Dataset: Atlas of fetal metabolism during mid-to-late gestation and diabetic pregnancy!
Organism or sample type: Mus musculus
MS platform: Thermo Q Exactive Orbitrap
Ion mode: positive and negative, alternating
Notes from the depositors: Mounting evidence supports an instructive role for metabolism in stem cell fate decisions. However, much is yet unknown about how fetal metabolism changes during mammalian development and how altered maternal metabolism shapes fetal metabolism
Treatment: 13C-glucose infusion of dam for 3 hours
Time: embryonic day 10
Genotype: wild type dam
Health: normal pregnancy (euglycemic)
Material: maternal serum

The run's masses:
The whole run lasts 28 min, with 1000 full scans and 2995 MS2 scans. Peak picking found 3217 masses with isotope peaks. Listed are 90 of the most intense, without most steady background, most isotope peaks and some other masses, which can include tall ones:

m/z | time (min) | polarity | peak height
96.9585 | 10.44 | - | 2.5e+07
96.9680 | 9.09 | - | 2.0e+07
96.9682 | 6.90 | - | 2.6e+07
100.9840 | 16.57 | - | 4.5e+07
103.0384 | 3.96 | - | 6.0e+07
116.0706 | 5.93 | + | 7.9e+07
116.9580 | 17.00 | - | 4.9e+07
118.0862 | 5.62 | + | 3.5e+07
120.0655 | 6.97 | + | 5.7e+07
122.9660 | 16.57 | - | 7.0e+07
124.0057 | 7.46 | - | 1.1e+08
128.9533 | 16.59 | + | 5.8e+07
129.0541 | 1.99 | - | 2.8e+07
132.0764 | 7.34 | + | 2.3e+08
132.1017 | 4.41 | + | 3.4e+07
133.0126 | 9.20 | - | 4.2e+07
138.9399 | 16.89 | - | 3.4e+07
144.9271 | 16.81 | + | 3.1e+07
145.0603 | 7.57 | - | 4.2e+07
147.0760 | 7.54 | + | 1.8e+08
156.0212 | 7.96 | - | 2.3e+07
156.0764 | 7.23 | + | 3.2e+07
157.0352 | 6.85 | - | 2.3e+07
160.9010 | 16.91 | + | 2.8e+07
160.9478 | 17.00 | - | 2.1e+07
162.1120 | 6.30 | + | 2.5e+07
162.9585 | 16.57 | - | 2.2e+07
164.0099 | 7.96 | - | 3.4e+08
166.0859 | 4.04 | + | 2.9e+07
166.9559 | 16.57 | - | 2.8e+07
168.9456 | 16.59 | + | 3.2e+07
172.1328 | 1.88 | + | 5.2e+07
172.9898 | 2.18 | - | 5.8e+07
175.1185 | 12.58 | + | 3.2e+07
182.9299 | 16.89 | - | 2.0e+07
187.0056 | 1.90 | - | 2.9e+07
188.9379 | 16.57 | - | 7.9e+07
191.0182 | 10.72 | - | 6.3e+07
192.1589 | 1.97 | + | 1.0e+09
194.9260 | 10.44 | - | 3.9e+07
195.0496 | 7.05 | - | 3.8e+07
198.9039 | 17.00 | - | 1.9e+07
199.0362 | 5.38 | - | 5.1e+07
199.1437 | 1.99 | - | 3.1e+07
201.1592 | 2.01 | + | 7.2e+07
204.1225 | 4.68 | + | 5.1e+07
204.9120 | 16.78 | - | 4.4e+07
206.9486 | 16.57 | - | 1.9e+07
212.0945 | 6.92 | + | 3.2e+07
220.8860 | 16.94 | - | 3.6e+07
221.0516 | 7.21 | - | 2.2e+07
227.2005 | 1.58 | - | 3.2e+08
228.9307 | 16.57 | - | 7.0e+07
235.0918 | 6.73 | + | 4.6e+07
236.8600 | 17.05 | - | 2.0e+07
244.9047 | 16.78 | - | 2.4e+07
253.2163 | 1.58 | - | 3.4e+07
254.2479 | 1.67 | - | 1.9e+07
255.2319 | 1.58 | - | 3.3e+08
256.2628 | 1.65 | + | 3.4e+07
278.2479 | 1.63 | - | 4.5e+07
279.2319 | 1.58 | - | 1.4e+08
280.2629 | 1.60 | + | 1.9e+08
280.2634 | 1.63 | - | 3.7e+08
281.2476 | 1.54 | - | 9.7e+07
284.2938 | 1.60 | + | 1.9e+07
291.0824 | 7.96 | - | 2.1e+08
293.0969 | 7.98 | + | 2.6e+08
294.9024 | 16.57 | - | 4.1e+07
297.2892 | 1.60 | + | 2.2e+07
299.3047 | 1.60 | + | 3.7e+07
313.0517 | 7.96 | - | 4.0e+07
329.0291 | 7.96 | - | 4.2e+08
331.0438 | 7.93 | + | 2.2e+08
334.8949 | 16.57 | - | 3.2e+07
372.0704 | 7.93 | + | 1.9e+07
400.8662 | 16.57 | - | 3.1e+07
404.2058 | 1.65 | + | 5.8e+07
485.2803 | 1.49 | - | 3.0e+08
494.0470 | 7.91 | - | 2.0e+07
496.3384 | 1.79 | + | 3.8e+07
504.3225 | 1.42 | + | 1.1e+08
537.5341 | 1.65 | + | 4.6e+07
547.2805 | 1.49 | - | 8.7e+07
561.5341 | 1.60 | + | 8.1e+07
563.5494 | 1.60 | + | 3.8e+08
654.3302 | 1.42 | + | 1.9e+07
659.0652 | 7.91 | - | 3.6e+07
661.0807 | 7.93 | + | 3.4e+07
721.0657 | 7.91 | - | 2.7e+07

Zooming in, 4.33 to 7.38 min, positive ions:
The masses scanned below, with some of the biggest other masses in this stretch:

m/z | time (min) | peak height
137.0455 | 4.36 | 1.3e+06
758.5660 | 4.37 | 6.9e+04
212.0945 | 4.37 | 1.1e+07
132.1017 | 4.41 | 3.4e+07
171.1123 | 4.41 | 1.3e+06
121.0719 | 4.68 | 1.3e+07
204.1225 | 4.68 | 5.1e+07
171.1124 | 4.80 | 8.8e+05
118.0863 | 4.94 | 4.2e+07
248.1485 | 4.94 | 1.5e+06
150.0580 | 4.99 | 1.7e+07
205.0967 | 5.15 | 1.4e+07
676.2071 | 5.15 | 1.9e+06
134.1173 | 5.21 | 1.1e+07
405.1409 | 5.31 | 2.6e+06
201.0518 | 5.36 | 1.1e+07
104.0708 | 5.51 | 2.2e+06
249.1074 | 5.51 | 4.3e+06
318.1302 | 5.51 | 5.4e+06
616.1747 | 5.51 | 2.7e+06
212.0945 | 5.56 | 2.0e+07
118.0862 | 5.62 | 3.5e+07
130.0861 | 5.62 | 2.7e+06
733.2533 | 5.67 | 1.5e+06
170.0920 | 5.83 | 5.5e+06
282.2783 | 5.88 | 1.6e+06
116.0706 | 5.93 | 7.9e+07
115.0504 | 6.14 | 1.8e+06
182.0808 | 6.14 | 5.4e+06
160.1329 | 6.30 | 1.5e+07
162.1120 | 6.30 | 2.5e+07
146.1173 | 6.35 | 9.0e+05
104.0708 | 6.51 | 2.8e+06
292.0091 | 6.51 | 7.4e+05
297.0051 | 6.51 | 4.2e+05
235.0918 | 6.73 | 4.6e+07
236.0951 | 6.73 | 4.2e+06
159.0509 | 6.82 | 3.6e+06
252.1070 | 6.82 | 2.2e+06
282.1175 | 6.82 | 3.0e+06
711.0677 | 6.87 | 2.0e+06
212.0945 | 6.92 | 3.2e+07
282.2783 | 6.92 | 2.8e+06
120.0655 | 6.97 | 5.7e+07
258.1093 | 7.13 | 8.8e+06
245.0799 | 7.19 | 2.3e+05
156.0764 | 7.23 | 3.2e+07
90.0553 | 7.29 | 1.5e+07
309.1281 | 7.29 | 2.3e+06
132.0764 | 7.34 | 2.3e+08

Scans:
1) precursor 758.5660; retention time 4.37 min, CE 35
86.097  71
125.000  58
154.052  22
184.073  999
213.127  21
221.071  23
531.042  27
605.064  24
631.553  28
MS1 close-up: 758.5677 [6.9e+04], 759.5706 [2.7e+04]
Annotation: Lipid: PC 34:2 (C42H80NO8P, [M+H]+).
Peak formulas, by exact mass:
  86.097 C5H12N+
  125.000 C2H6O4P+
  184.073 C5H15NO4P+

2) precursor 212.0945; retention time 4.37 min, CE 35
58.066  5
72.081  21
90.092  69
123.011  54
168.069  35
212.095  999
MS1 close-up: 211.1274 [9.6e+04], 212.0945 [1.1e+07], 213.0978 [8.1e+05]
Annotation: Ion formula C7H18NO4S+; adduct and structure open. Confidence 1.00. Class: Organic sulfonic acids and derivatives.
Peak formulas, by exact mass:
  58.066 C3H8N+
  72.081 C4H10N+
  90.092 C4H12NO+
  123.011 C3H7O3S+ (C4H11NO lost)
  168.069 C5H14NO3S+ (C2H4O lost)
  212.095 precursor

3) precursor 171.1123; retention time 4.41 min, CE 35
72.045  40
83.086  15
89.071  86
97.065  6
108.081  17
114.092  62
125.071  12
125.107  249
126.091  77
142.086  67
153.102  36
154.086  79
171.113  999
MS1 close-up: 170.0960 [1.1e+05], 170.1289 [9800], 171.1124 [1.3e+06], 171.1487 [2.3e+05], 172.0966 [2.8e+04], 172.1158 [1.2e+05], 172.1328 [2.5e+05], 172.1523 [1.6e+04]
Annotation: Ion formula C8H15N2O2+; adduct and structure open. Confidence 0.99.
Ranked candidates for C8H14N2O2 [M+H]+:
  1,5-diazecane-2,6-dione, O=C1CCCCNC(=O)CCN1 0.10
  none of these 0.90
Peak formulas, by exact mass:
  72.045 C3H6NO+ (C5H9NO lost)
  83.086 C6H11+ (C2H4N2O2 lost)
  89.071 C3H9N2O+ (C5H6O lost)
  108.081 C7H10N+ (CH5NO2 lost)
  114.092 C6H12NO+ (C2H3NO lost)
  125.071 C6H9N2O+ (C2H6O lost)
  125.107 C7H13N2+ (CH2O2 lost)
  126.091 C7H12NO+ (CH3NO lost)
  142.086 C7H12NO2+ (CH3N lost)
  153.102 C8H13N2O+ (H2O lost)
  154.086 C8H12NO2+ (NH3 lost)
  171.113 precursor

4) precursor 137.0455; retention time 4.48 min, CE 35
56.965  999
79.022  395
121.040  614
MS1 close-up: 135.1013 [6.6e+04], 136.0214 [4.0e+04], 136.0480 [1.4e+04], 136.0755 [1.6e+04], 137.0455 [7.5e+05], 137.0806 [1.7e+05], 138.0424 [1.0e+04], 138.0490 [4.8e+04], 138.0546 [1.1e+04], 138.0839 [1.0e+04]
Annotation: Best ion formula, uncertain: C5H5N4O+. A better scan would help confirm this. Much of the strong signal is not assigned to this ion.

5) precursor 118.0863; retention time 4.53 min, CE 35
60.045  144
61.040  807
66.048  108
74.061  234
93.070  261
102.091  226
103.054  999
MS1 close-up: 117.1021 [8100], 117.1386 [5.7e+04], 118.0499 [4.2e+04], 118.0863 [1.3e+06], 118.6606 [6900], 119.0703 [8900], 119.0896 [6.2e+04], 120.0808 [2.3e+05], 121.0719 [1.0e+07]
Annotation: Ion formula C5H12NO2+; adduct and structure open. A better scan would help confirm this. Much of the strong signal is not assigned to this ion.

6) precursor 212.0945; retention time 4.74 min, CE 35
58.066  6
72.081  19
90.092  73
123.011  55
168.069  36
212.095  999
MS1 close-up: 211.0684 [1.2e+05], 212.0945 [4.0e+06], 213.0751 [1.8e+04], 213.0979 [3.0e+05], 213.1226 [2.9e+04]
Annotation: Ion formula C7H18NO4S+; adduct and structure open. Confidence 1.00. Class: Organic sulfonic acids and derivatives.
Peak formulas, by exact mass:
  58.066 C3H8N+
  72.081 C4H10N+
  90.092 C4H12NO+
  123.011 C3H7O3S+ (C4H11NO lost)
  168.069 C5H14NO3S+ (C2H4O lost)
  212.095 precursor

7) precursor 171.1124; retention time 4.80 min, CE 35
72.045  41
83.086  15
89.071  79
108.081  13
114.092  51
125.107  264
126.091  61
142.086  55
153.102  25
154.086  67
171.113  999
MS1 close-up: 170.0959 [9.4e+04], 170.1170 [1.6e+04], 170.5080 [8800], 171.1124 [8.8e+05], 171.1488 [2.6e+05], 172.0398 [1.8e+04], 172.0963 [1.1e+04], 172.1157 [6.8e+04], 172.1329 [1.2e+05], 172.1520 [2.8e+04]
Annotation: Ion formula C8H15N2O2+; adduct and structure open. Confidence 0.99.
Ranked candidates for C8H14N2O2 [M+H]+:
  1,5-diazecane-2,6-dione, O=C1CCCCNC(=O)CCN1 0.10
  none of these 0.90
Peak formulas, by exact mass:
  72.045 C3H6NO+ (C5H9NO lost)
  83.086 C6H11+ (C2H4N2O2 lost)
  89.071 C3H9N2O+ (C5H6O lost)
  108.081 C7H10N+ (CH5NO2 lost)
  114.092 C6H12NO+ (C2H3NO lost)
  125.107 C7H13N2+ (CH2O2 lost)
  126.091 C7H12NO+ (CH3NO lost)
  142.086 C7H12NO2+ (CH3N lost)
  153.102 C8H13N2O+ (H2O lost)
  154.086 C8H12NO2+ (NH3 lost)
  171.113 precursor

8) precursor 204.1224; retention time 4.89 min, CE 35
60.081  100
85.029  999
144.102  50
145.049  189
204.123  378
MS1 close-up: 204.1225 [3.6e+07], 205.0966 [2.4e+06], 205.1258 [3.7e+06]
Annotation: Ion formula C9H18NO4+; adduct and structure open. Confidence 1.00.
Peak formulas, by exact mass:
  60.081 C3H10N+
  85.029 C4H5O2+
  144.102 C7H14NO2+ (C2H4O2 lost)
  145.049 C6H9O4+ (C3H9N lost)
  204.123 precursor

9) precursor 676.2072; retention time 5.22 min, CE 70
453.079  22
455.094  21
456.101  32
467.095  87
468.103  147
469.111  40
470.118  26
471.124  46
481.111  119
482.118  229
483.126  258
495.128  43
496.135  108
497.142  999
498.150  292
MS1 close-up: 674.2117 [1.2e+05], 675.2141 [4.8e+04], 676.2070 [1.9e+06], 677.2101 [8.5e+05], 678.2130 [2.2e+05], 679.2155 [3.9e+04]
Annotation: Formula candidates: C39H35NO8P+, score 0.24.

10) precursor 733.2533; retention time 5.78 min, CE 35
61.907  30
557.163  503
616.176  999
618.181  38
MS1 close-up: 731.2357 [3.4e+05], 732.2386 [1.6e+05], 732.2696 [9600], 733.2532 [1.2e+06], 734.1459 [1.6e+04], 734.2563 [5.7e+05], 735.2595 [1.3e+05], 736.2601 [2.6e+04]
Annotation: Formula candidates: C43H42O9P+, score 0.23.

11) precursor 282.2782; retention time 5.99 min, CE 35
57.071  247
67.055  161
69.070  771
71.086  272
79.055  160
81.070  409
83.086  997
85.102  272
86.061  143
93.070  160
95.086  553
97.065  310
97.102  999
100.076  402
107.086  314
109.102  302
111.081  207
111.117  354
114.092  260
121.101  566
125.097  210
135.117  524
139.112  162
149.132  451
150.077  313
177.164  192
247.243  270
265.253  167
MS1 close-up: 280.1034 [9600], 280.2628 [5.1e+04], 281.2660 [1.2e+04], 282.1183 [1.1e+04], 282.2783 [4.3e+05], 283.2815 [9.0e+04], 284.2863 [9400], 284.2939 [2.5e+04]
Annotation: Tentatively the lipid FA 18:1 amide (C18H35NO, [M+H]+). Confidence 0.50.
Peak formulas, by exact mass:
  57.071 C4H9+
  67.055 C5H7+
  69.070 C5H9+
  71.086 C5H11+
  79.055 C6H7+
  81.070 C6H9+
  83.086 C6H11+
  85.102 C6H13+
  86.061 C4H8NO+
  93.070 C7H9+
  95.086 C7H11+
  97.065 C6H9O+
  97.102 C7H13+
  100.076 C5H10NO+
  107.086 C8H11+
  109.102 C8H13+
  111.081 C7H11O+
  111.117 C8H15+
  114.092 C6H12NO+
  121.101 C9H13+
  125.097 C8H13O+
  135.117 C10H15+
  139.112 C9H15O+
  149.132 C11H17+
  247.243 C18H31+ (H2O + NH3 lost)
  265.253 C18H33O+ (NH3 lost)

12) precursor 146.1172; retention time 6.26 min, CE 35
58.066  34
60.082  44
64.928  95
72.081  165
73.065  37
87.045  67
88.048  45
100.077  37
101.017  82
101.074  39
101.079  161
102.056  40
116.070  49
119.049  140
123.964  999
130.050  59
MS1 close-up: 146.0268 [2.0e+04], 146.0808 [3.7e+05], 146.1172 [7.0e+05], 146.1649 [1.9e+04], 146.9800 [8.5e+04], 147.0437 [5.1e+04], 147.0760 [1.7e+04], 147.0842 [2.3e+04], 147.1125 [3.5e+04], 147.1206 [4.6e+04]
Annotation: Ion formula C7H16NO2+; adduct and structure open. Much of the strong signal is not assigned to this ion.

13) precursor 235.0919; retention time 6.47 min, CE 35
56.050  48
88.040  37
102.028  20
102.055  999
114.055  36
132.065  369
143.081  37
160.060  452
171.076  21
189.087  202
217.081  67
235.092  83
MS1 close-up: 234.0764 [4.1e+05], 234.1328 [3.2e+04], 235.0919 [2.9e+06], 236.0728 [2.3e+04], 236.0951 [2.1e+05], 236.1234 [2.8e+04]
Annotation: [M+H]+ of C8H14N2O6, probably Ethylenediaminetriacetic acid, O=C(O)CNCCN(CC(=O)O)CC(=O)O. Confidence 0.71.
Ranked candidates for C8H14N2O6 [M+H]+:
  Ethylenediaminetriacetic acid, O=C(O)CNCCN(CC(=O)O)CC(=O)O 0.71
  none of these 0.29
Peak formulas, by exact mass:
  56.050 C3H6N+
  102.055 C4H8NO2+ from *CCNCC(=O)O
  132.065 C5H10NO3+
  160.060 C6H10NO4+ from *CCN(CC(=O)O)CC(=O)O
  189.087 C7H13N2O4+ (CH2O2 lost)
  217.081 C8H13N2O5+ (H2O lost)
  235.092 precursor

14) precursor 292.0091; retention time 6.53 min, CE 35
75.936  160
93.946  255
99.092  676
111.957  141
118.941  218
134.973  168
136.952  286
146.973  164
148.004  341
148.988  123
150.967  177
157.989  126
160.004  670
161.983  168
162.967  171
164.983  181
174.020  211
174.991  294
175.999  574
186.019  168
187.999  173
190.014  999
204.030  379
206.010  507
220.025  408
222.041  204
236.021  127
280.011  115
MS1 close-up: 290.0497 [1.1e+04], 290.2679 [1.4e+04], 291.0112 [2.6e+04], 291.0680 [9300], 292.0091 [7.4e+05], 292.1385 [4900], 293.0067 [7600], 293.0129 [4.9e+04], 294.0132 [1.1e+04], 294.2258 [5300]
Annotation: Losses from the precursor: C3H2O3 to 206.010, C5H7NO3 to 162.967.

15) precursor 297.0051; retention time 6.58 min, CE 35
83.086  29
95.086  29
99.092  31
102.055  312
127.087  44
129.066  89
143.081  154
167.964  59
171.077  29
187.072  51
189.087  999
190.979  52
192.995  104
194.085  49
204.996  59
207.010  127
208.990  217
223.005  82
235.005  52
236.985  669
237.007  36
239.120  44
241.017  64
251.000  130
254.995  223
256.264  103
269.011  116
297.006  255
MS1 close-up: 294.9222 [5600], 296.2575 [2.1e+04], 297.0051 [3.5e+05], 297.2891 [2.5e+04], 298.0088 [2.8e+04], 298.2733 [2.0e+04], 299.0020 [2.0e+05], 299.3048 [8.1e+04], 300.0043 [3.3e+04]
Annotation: Losses from the precursor: CO to 269.011, C2H2O to 254.995, CH2O2 to 251.000, C2H4O2 to 236.985.

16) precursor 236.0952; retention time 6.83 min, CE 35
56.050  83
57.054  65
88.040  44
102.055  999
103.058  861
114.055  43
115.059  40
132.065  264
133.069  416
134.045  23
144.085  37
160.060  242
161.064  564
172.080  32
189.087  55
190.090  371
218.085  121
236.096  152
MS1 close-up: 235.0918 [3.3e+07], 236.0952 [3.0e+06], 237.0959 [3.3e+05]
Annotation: Likely formula C9H17NO4S ([M+H]+, ion C9H18NO4S+). Confidence 0.81. Class: Carboxylic acids and derivatives.
Peak formulas, by exact mass:
  56.050 C3H6N+
  88.040 C3H6NO2+
  102.055 C4H8NO2+
  103.058 C5H11S+
  114.055 C5H8NO2+
  132.065 C5H10NO3+
  133.069 C6H13OS+
  160.060 C6H10NO4+ (C3H8S lost)
  161.064 C7H13O2S+ (C2H5NO2 lost)
  190.090 C8H16NO2S+ (CH2O2 lost)
  218.085 C9H16NO3S+ (H2O lost)
  236.096 precursor

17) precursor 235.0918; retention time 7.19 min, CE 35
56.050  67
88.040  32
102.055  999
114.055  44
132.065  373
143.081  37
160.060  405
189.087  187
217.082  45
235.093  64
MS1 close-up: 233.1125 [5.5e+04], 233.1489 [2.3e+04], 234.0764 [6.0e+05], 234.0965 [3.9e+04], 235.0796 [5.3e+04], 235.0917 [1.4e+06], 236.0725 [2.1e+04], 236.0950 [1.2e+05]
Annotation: [M+H]+ of C8H14N2O6, probably Ethylenediaminetriacetic acid, O=C(O)CNCCN(CC(=O)O)CC(=O)O. Confidence 0.71.
Ranked candidates for C8H14N2O6 [M+H]+:
  Ethylenediaminetriacetic acid, O=C(O)CNCCN(CC(=O)O)CC(=O)O 0.71
  none of these 0.29
Peak formulas, by exact mass:
  56.050 C3H6N+
  102.055 C4H8NO2+ from *CCNCC(=O)O
  114.055 C5H8NO2+
  132.065 C5H10NO3+
  160.060 C6H10NO4+ from *CCN(CC(=O)O)CC(=O)O
  189.087 C7H13N2O4+ (CH2O2 lost)
  217.082 C8H13N2O5+ (H2O lost)
  235.093 precursor

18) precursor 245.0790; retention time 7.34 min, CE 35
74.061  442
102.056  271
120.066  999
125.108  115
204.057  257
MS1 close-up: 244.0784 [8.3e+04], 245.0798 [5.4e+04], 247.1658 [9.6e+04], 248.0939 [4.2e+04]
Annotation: Small ions: 125.108 C7H13N2+, 120.066 C4H10NO3+, 102.056 C4H8NO2+, 74.061 C3H8NO+.

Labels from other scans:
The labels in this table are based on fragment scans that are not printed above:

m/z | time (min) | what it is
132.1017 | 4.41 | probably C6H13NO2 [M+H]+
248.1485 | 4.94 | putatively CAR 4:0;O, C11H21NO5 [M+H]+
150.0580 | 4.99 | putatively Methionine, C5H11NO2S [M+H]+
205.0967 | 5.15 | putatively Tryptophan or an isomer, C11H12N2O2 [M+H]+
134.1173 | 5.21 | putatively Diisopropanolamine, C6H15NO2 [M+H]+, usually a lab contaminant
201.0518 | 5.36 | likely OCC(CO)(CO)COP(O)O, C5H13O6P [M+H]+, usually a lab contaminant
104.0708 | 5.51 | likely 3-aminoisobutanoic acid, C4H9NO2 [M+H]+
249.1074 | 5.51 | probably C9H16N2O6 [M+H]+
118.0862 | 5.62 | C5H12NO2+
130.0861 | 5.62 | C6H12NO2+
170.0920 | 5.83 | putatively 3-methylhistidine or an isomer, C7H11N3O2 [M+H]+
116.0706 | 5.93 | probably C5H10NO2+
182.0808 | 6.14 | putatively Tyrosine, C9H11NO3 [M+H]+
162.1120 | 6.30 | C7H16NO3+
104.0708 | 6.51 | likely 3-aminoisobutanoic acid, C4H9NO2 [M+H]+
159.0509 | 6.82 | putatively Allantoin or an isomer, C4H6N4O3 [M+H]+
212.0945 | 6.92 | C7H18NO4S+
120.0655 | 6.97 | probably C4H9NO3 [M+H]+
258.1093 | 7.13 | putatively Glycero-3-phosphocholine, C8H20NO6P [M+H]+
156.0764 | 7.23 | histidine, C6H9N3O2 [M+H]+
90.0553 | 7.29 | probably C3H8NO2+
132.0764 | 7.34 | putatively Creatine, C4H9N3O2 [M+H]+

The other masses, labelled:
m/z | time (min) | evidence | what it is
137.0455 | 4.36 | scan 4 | tentatively C5H5N4O+ (the spectrum may be mixed)
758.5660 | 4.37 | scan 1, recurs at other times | PC 34:2, C42H80NO8P [M+H]+ (perhaps background, or a peak's tail)
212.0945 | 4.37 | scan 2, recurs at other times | C7H18NO4S+ (perhaps background, or a peak's tail)
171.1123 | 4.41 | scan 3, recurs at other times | C8H15N2O2+ (perhaps background, or a peak's tail)
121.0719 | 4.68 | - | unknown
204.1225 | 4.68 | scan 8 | C9H18NO4+
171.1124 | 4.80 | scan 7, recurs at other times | C8H15N2O2+ (perhaps background, or a peak's tail)
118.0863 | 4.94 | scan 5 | probably C5H12NO2+ (the spectrum may be mixed)
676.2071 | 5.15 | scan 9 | unknown
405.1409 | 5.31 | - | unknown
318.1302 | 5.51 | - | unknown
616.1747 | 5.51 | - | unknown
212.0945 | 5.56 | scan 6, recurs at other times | C7H18NO4S+ (perhaps background, or a peak's tail)
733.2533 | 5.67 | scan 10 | unknown
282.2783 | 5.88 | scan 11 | tentatively FA 18:1 amide, C18H35NO [M+H]+, usually a lab contaminant
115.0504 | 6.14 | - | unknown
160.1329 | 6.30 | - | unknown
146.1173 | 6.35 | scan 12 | probably C7H16NO2+ (the spectrum may be mixed)
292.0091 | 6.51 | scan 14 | unknown
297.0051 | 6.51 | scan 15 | unknown
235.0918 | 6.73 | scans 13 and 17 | likely Ethylenediaminetriacetic acid, C8H14N2O6 [M+H]+
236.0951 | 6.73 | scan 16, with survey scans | probably an isotope peak of 235.0918, and not the ion that its scan alone suggests
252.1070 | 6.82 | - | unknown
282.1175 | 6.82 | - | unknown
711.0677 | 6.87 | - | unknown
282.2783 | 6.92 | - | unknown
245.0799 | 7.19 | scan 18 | unknown
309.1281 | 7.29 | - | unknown